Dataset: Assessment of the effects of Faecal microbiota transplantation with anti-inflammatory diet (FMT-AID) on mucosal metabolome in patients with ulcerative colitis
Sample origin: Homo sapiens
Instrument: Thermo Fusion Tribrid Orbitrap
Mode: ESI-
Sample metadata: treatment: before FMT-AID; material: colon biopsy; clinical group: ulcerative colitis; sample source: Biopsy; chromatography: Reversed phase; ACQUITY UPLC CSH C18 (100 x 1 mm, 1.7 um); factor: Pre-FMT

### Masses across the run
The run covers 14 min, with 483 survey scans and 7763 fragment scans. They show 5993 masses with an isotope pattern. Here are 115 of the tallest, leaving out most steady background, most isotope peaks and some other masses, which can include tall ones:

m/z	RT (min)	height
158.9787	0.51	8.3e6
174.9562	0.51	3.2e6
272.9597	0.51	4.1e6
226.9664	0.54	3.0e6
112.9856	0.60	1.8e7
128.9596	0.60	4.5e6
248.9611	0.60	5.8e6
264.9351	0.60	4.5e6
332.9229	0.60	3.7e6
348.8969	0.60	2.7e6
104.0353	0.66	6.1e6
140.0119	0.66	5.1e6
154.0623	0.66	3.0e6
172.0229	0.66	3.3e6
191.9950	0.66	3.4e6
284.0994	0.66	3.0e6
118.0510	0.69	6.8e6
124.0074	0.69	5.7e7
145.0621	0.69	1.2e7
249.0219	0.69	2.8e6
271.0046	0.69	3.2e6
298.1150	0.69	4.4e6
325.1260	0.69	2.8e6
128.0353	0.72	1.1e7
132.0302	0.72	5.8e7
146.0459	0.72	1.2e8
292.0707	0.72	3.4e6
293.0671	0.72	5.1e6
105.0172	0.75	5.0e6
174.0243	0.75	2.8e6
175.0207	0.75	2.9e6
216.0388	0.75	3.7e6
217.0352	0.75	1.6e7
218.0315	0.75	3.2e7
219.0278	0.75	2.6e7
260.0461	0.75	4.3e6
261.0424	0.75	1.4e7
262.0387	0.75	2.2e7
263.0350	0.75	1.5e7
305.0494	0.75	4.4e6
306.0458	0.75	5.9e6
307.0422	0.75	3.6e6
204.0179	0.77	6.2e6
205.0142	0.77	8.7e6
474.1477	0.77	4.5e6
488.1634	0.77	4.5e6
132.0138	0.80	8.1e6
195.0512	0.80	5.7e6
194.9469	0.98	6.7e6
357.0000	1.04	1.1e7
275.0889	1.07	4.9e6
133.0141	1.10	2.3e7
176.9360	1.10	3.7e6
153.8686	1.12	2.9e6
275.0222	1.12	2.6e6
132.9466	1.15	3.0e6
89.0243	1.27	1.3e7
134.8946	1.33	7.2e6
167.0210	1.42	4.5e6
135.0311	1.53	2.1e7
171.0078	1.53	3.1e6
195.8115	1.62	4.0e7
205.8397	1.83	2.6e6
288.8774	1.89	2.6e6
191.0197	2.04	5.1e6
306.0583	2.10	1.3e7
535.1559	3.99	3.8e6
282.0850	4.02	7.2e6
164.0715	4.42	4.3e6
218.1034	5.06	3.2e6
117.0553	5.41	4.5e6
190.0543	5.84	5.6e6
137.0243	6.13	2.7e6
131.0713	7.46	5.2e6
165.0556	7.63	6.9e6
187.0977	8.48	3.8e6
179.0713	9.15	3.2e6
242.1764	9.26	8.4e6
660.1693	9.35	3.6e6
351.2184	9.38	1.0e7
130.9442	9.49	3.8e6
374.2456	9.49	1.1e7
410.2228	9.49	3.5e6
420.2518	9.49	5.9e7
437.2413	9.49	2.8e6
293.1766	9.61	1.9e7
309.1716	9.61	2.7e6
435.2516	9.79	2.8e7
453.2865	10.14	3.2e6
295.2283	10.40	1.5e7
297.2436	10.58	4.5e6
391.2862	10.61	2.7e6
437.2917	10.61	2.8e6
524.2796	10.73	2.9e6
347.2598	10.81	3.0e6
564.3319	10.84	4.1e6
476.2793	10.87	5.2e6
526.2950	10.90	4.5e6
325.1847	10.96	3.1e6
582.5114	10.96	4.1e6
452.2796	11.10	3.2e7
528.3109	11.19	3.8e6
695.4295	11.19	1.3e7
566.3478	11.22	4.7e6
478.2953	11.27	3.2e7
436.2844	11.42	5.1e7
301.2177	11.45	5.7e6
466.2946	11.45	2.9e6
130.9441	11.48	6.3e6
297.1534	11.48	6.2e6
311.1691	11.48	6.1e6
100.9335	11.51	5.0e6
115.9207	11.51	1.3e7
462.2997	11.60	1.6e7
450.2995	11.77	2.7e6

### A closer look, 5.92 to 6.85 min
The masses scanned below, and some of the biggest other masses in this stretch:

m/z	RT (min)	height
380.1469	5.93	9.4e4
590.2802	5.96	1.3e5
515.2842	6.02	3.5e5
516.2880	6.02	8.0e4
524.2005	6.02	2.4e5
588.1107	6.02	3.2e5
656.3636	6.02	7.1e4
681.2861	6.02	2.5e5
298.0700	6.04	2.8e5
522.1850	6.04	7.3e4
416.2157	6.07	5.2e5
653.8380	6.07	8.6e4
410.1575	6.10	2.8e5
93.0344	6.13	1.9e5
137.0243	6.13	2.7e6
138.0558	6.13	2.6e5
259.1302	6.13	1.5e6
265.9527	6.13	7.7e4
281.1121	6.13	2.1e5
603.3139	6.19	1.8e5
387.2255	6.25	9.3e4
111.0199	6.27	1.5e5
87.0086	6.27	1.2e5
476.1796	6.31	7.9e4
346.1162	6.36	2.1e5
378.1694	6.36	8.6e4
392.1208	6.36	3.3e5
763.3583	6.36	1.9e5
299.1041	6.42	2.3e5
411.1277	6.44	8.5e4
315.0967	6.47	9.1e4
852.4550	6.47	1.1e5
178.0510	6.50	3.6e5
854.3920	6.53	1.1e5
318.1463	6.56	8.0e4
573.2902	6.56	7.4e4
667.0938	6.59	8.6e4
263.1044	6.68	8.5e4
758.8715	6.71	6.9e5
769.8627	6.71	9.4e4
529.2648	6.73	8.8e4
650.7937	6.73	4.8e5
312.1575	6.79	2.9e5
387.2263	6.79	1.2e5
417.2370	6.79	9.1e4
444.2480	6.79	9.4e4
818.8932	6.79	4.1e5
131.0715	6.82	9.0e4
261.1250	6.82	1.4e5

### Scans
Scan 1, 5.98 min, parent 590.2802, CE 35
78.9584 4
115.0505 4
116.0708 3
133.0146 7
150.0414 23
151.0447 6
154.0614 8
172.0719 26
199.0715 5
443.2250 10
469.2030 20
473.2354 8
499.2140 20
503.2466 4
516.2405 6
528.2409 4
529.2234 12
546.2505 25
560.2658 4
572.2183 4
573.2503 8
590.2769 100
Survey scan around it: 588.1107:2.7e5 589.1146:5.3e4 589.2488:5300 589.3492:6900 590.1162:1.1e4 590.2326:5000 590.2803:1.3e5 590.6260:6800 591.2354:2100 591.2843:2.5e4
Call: Precursor loses NH3 to 573.2503, CH2O to 560.2658, C3H9NO2 to 499.2140. No confident formula. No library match.

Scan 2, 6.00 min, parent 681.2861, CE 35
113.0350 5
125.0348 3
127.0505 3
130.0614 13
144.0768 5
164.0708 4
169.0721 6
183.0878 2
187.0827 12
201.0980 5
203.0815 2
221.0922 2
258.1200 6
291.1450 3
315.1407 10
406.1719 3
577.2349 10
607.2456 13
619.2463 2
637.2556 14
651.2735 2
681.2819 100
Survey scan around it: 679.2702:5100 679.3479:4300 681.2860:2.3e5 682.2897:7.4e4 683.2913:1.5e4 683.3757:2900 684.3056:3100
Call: Composition C28H41N8O12-; not identified further. (p = 0.98).
Peak formulas, by exact mass: 681.2819 = C28H41N8O12- (precursor); 637.2556 = C26H37N8O11- loss of C2H4O; 607.2456 = C25H35N8O10- loss of C3H6O2; 577.2349 = C24H33N8O9-; 406.1719 = C18H24N5O6-; 315.1407 = C11H19N6O5-; 291.1450 = C14H19N4O3-; 258.1200 = C9H16N5O4-; 221.0922 = C11H13N2O3-; 203.0815 = C11H11N2O2-; 201.0980 = C7H13N4O3-; 187.0827 = C6H11N4O3-; 183.0878 = C7H11N4O2-; 169.0721 = C6H9N4O2-; 164.0708 = C9H10NO2-; 144.0768 = C5H10N3O2-; 130.0614 = C4H8N3O2-; 127.0505 = C5H7N2O2-; 125.0348 = C5H5N2O2-; 113.0350 = C4H5N2O2-

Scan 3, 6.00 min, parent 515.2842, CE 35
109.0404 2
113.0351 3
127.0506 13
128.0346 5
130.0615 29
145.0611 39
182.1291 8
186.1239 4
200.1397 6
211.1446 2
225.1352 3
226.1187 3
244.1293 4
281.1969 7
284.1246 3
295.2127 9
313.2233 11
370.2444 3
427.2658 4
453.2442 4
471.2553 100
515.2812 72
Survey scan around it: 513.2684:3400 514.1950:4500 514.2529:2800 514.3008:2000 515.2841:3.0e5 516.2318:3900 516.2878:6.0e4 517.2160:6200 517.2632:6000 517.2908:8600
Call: Ion C22H39N6O8-, likely [M-H]- of C22H40N6O8; structure open. (p = 0.99). Likely class: Carboxylic acids and derivatives.
Peak formulas, by exact mass: 515.2812 = C22H39N6O8- (precursor); 471.2553 = C20H35N6O7- loss of C2H4O; 453.2442 = C20H33N6O6- loss of C2H6O2; 313.2233 = C15H29N4O3-; 295.2127 = C15H27N4O2-; 281.1969 = C14H25N4O2-; 200.1397 = C9H18N3O2-; 186.1239 = C8H16N3O2-; 182.1291 = C9H16N3O-; 145.0611 = C5H9N2O3-; 130.0615 = C4H8N3O2-; 128.0346 = C5H6NO3-; 127.0506 = C5H7N2O2-

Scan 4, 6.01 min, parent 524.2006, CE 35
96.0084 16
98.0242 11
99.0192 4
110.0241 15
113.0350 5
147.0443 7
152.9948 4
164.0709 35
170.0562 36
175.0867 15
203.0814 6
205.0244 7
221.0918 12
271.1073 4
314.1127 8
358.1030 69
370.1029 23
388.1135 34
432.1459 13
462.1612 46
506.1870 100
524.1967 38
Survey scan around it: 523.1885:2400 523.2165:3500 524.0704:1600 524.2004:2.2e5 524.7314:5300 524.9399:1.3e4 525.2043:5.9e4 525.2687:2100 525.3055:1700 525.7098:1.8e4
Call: Ion C22H30N5O10-, likely [M-H]- of C22H31N5O10; structure open. (p = 0.99).
Peak formulas, by exact mass: 524.1967 = C22H30N5O10- (precursor); 506.1870 = C22H28N5O9- loss of H2O; 462.1612 = C20H24N5O8- loss of C2H6O2; 432.1459 = C16H24N4O10-•; 388.1135 = C18H18N3O7-; 358.1030 = C17H16N3O6-; 314.1127 = C16H16N3O4-; 271.1073 = C15H15N2O3-; 221.0918 = C11H13N2O3-; 205.0244 = C9H5N2O4-; 203.0814 = C11H11N2O2-; 175.0867 = C10H11N2O-; 170.0562 = C6H8N3O3-; 164.0709 = C9H10NO2-; 147.0443 = C9H7O2-; 113.0350 = C4H5N2O2-; 110.0241 = C5H4NO2-; 99.0192 = C3H3N2O2-; 98.0242 = C4H4NO2-; 96.0084 = C4H2NO2-

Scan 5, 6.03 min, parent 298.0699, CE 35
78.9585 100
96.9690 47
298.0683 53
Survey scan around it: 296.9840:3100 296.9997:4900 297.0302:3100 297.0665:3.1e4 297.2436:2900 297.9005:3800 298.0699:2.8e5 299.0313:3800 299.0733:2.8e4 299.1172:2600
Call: Composition C9H17NO8P-; not identified further. (p = 1.00).
Peak formulas, by exact mass: 298.0683 = C9H17NO8P- (precursor); 96.9690 = H2O4P-; 78.9585 = O3P-

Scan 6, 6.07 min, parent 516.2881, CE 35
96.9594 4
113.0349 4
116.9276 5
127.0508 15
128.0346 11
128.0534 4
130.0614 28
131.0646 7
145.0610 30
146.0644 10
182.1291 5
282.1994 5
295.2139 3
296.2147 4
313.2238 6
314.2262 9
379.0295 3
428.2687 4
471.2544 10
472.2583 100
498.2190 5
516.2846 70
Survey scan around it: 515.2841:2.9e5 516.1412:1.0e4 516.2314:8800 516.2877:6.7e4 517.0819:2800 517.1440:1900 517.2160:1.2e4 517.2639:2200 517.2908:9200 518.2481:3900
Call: Composition C22H39N6O8-; not identified further. The selected precursor is its M+1 isotope peak.

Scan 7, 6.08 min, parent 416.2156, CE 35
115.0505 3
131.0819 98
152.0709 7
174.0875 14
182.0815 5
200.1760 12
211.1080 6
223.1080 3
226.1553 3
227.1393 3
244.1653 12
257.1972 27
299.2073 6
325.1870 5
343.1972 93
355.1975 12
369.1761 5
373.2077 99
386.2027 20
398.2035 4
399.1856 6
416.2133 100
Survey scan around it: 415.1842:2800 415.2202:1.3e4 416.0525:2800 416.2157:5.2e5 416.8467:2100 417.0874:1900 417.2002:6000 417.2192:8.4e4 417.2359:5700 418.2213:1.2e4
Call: Ion C17H30N5O7-, likely [M-H]- of C17H31N5O7; structure open. (p = 0.98). Likely class: Polypeptides.
Peak formulas, by exact mass: 416.2133 = C17H30N5O7- (precursor); 399.1856 = C17H27N4O7- loss of NH3; 386.2027 = C16H28N5O6- loss of CH2O; 373.2077 = C16H29N4O6- loss of HNCO; 369.1761 = C16H25N4O6- loss of CH5NO; 355.1975 = C16H27N4O5- loss of CH3NO2; 343.1972 = C15H27N4O5- loss of C2H3NO2; 325.1870 = C15H25N4O4- loss of C2H5NO3; 299.2073 = C14H27N4O3-; 257.1972 = C12H25N4O2-; 244.1653 = C11H22N3O3-; 211.1080 = C10H15N2O3-; 200.1760 = C10H22N3O-; 182.0815 = C9H12NO3-; 174.0875 = C6H12N3O3-; 152.0709 = C8H10NO2-; 131.0819 = C5H11N2O2-

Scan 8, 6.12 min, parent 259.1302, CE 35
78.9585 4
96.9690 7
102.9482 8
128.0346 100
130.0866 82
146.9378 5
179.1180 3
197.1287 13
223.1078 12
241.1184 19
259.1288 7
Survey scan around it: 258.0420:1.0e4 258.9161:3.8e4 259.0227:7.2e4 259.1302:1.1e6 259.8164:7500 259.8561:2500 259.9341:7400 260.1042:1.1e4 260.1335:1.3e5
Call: Composition C11H19N2O5-; not identified further. (p = 1.00). Likely class: Carboxylic acids and derivatives.
Peak formulas, by exact mass: 259.1288 = C11H19N2O5- (precursor); 241.1184 = C11H17N2O4- loss of H2O; 223.1078 = C11H15N2O3- loss of 2 H2O; 197.1287 = C10H17N2O2- loss of CH2O3; 130.0866 = C6H12NO2-; 128.0346 = C5H6NO3-

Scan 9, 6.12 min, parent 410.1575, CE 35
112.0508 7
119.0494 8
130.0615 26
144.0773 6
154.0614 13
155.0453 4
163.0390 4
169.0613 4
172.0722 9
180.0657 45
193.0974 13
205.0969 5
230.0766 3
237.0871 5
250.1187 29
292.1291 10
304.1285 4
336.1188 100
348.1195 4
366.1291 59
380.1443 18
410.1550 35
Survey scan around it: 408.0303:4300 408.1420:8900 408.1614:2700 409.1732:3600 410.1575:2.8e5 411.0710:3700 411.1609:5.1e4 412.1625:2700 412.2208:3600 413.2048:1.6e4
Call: Composition C18H24N3O8-; not identified further. (p = 1.00). Likely class: Polypeptides.
Peak formulas, by exact mass: 410.1550 = C18H24N3O8- (precursor); 380.1443 = C17H22N3O7- loss of CH2O; 366.1291 = C16H20N3O7- loss of C2H4O; 336.1188 = C15H18N3O6- loss of C3H6O2; 292.1291 = C14H18N3O4-; 250.1187 = C12H16N3O3-; 237.0871 = C11H13N2O4-; 205.0969 = C11H13N2O2-; 193.0974 = C10H13N2O2-; 180.0657 = C9H10NO3-; 172.0722 = C6H10N3O3-; 163.0390 = C9H7O3-; 155.0453 = C6H7N2O3-; 154.0614 = C6H8N3O2-; 144.0773 = C5H10N3O2-; 130.0615 = C4H8N3O2-; 119.0494 = C8H7O-; 112.0508 = C4H6N3O-

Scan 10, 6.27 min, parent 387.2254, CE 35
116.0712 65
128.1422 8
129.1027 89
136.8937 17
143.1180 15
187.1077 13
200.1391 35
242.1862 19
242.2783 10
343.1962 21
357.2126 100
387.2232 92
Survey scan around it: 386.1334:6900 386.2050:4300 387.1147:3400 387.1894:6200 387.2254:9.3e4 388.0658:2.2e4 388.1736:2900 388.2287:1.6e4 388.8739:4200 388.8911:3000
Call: Ion C17H31N4O6-, likely [M-H]- of C17H32N4O6; structure open. (p = 0.99). Likely class: Polypeptides.
Candidates for C17H32N4O6 [M-H]-, with the chance of each: CC(C)CC(N)C(=O)NC(CO)C(=O)NC(C)C(=O)NC(C(=O)O)C(C)C (in silico) (0.07); CCC(C)C(N)C(=O)NC(CO)C(=O)NC(C)C(=O)NC(C(=O)O)C(C)C (in silico) (0.04); none of these (0.89)
Peak formulas, by exact mass: 387.2232 = C17H31N4O6- (precursor); 357.2126 = C16H29N4O5- loss of CH2O; 343.1962 = C15H27N4O5- loss of C2H4O; 242.1862 = C12H24N3O2-; 200.1391 = C9H18N3O2-; 187.1077 = C8H15N2O3-; 143.1180 = C7H15N2O-; 129.1027 = C6H13N2O-; 116.0712 = C5H10NO2-

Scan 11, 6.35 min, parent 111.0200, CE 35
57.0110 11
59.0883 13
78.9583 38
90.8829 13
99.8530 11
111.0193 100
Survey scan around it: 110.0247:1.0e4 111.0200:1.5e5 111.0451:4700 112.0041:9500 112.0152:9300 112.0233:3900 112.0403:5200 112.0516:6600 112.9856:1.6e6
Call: Best ion formula, uncertain: C4H3N2O2-. Possibly formed in the source.

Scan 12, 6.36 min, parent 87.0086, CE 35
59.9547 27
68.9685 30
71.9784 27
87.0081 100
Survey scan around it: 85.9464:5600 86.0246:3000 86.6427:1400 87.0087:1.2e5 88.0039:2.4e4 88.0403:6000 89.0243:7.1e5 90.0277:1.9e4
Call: Best ion formula, uncertain: C3H3O3-. Possibly formed in the source.

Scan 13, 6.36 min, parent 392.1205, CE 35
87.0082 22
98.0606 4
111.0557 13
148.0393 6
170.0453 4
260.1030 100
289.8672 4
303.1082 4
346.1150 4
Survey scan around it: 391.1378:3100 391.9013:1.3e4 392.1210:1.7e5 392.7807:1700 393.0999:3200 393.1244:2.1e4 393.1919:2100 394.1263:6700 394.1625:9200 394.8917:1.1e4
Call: Composition C15H22NO11-; not identified further. A better scan would help confirm this. Much of the strong signal is not assigned to this ion.

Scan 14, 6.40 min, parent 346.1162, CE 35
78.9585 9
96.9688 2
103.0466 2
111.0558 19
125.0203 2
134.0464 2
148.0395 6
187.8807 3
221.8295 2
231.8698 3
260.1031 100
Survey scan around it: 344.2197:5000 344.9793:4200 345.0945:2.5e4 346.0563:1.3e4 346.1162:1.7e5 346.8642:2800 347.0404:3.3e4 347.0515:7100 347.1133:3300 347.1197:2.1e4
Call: No confident formula. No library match.

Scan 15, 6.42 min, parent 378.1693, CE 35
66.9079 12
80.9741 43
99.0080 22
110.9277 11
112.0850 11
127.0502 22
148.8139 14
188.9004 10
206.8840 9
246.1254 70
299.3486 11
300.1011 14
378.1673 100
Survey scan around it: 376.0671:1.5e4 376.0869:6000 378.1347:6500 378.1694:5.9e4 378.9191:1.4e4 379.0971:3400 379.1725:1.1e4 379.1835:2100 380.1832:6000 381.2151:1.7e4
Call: Precursor loses C5H8O4 to 246.1254. No confident formula. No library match.

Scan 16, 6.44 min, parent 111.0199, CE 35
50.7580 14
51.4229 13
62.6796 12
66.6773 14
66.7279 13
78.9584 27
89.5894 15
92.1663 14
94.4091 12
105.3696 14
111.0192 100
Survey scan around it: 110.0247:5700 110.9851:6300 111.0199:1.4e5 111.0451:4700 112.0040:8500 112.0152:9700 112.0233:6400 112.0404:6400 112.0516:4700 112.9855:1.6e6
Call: Best ion formula, uncertain: C4H3N2O2-. A better scan would help confirm this. Much of the strong signal is not assigned to this ion.

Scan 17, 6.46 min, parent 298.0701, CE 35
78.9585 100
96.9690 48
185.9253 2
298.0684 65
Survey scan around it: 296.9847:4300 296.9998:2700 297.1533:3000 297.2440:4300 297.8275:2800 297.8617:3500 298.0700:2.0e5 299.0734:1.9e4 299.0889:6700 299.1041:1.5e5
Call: Composition C9H17NO8P-; not identified further. (p = 0.99).
Peak formulas, by exact mass: 298.0684 = C9H17NO8P- (precursor); 96.9690 = H2O4P-; 78.9585 = O3P-

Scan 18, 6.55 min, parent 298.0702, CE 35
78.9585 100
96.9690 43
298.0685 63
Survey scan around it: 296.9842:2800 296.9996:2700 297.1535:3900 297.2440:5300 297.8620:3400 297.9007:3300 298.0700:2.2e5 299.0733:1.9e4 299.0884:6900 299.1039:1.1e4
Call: Ion C9H17NO8P-, likely [M-H]- of C9H18NO8P; structure open. (p = 0.99).
Candidates for C9H18NO8P [M-H]-, with the chance of each: O=C(O)C1CCCN1CC(O)C(O)COP(=O)(O)O (0.38); Phosphopantothenic acid, CC(C)(COP(=O)(O)O)C(O)C(=O)NCCC(=O)O (0.22); none of these (0.40)
Peak formulas, by exact mass: 298.0685 = C9H17NO8P- (precursor); 96.9690 = H2O4P-; 78.9585 = O3P-

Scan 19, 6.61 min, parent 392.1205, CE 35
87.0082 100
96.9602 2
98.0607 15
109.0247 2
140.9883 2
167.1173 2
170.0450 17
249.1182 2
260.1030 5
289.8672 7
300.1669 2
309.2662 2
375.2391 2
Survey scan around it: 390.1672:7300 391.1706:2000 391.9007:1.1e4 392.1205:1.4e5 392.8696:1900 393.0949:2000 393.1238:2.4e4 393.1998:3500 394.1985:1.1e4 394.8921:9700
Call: Ion C15H22NO11-, likely [M-H]- of C15H23NO11; structure open. (p = 0.90). Likely class: Organooxygen compounds.
Candidates for C15H23NO11 [M-H]-, with the chance of each: CC(=O)NC1C(O)CC(O)(C(=O)O)OC1C(O)C(COC(C)=O)OC(C)=O (0.18); CC(=O)NC1C(O)CC(O)(C(=O)O)OC1C(OC(C)=O)C(O)COC(C)=O (0.12); CC(=O)NC(C(O)CC(=O)C(=O)O)C(O)C(OC(C)=O)C(O)COC(C)=O (0.03); none of these (0.67)
Peak formulas, by exact mass: 170.0450 = C7H8NO4-; 98.0607 = C5H8NO-; 87.0082 = C3H3O3-

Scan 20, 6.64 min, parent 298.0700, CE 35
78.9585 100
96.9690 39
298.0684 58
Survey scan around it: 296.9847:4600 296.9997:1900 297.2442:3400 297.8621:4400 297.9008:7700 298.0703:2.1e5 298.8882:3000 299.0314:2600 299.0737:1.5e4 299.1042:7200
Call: Ion C9H17NO8P-, likely [M-H]- of C9H18NO8P; structure open. (p = 0.99).
Candidates for C9H18NO8P [M-H]-, with the chance of each: O=C(O)C1CCCN1CC(O)C(O)COP(=O)(O)O (0.38); Phosphopantothenic acid, CC(C)(COP(=O)(O)O)C(O)C(=O)NCCC(=O)O (0.22); none of these (0.40)
Peak formulas, by exact mass: 298.0684 = C9H17NO8P- (precursor); 96.9690 = H2O4P-; 78.9585 = O3P-

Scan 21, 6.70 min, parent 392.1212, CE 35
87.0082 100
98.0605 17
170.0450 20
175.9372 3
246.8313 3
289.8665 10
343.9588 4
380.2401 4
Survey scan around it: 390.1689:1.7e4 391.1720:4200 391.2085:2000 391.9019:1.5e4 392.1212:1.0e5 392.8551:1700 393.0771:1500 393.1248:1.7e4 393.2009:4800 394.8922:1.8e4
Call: Ion C15H22NO11-, likely [M-H]- of C15H23NO11; structure open. (p = 0.91). Likely class: Organooxygen compounds.
Candidates for C15H23NO11 [M-H]-, with the chance of each: CC(=O)NC1C(O)CC(O)(C(=O)O)OC1C(O)C(COC(C)=O)OC(C)=O (0.18); CC(=O)NC1C(O)CC(O)(C(=O)O)OC1C(OC(C)=O)C(O)COC(C)=O (0.12); CC(=O)NC(C(O)CC(=O)C(=O)O)C(O)C(OC(C)=O)C(O)COC(C)=O (0.03); none of these (0.67)
Peak formulas, by exact mass: 170.0450 = C7H8NO4-; 98.0605 = C5H8NO-; 87.0082 = C3H3O3-

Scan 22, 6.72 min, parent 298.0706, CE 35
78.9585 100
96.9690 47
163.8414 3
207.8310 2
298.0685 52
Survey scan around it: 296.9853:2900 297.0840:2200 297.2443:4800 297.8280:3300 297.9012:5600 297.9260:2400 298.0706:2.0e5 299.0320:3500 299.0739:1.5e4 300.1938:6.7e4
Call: Ion C9H17NO8P-, likely [M-H]- of C9H18NO8P; structure open. (p = 0.99).
Candidates for C9H18NO8P [M-H]-, with the chance of each: O=C(O)C1CCCN1CC(O)C(O)COP(=O)(O)O (0.38); Phosphopantothenic acid, CC(C)(COP(=O)(O)O)C(O)C(=O)NCCC(=O)O (0.22); none of these (0.40)
Peak formulas, by exact mass: 298.0685 = C9H17NO8P- (precursor); 96.9690 = H2O4P-; 78.9585 = O3P-

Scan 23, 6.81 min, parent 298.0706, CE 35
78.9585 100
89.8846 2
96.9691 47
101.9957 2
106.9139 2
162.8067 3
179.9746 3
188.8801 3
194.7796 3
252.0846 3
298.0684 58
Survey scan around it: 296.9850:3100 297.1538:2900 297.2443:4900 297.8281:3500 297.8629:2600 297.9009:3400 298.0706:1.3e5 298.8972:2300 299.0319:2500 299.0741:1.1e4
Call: Ion C9H17NO8P-, likely [M-H]- of C9H18NO8P; structure open. (p = 0.96).
Candidates for C9H18NO8P [M-H]-, with the chance of each: Phosphopantothenic acid, CC(C)(COP(=O)(O)O)C(O)C(=O)NCCC(=O)O (0.42); CC(=O)NC1C(O)CC(COP(=O)(O)O)C(O)C1O (0.07); none of these (0.51)
Peak formulas, by exact mass: 298.0684 = C9H17NO8P- (precursor); 96.9691 = H2O4P-; 78.9585 = O3P-

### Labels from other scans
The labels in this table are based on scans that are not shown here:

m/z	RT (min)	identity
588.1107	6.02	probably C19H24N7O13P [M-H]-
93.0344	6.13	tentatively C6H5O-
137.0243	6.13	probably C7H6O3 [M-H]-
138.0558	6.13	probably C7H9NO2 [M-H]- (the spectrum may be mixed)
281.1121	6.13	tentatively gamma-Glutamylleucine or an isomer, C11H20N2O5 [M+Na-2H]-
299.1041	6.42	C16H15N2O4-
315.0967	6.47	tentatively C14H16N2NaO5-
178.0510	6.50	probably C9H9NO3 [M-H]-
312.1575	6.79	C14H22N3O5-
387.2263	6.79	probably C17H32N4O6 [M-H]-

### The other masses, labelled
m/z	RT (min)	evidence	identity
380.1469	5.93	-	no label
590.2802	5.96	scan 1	no label
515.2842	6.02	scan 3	probably C22H40N6O8 [M-H]-
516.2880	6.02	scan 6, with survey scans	probably an isotope peak of 515.2842
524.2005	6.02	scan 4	probably C22H31N5O10 [M-H]-
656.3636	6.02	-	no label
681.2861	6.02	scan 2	C28H41N8O12-
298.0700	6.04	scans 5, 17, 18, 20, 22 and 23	probably C9H18NO8P [M-H]-
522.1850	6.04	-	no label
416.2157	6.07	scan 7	probably C17H31N5O7 [M-H]-
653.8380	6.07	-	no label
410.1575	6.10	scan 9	C18H24N3O8-
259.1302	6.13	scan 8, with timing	probably [M-H]- of the molecule that gives 281.1121 (tentatively gamma-Glutamylleucine or an isomer)
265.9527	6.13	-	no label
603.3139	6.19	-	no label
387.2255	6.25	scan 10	probably C17H32N4O6 [M-H]-
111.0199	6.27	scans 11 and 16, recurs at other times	tentatively C4H3N2O2- (perhaps background, or a peak's tail)
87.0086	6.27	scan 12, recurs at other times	tentatively C3H3O3- (perhaps background, or a peak's tail)
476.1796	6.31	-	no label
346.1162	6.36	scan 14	no label
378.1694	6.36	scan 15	no label
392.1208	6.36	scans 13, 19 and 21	probably C15H23NO11 [M-H]-
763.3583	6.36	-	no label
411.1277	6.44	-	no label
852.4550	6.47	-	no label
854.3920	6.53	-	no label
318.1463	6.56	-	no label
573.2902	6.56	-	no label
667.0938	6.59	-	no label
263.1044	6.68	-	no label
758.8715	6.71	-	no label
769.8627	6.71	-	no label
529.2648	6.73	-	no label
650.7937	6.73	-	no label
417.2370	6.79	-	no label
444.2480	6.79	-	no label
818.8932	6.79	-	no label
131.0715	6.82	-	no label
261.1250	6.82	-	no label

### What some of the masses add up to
- At 6.13 min, 2 masses probably come from one molecule, tentatively gamma-Glutamylleucine or an isomer (C11H20N2O5): 281.1121 [M+Na-2H]- and 259.1302 [M-H]-.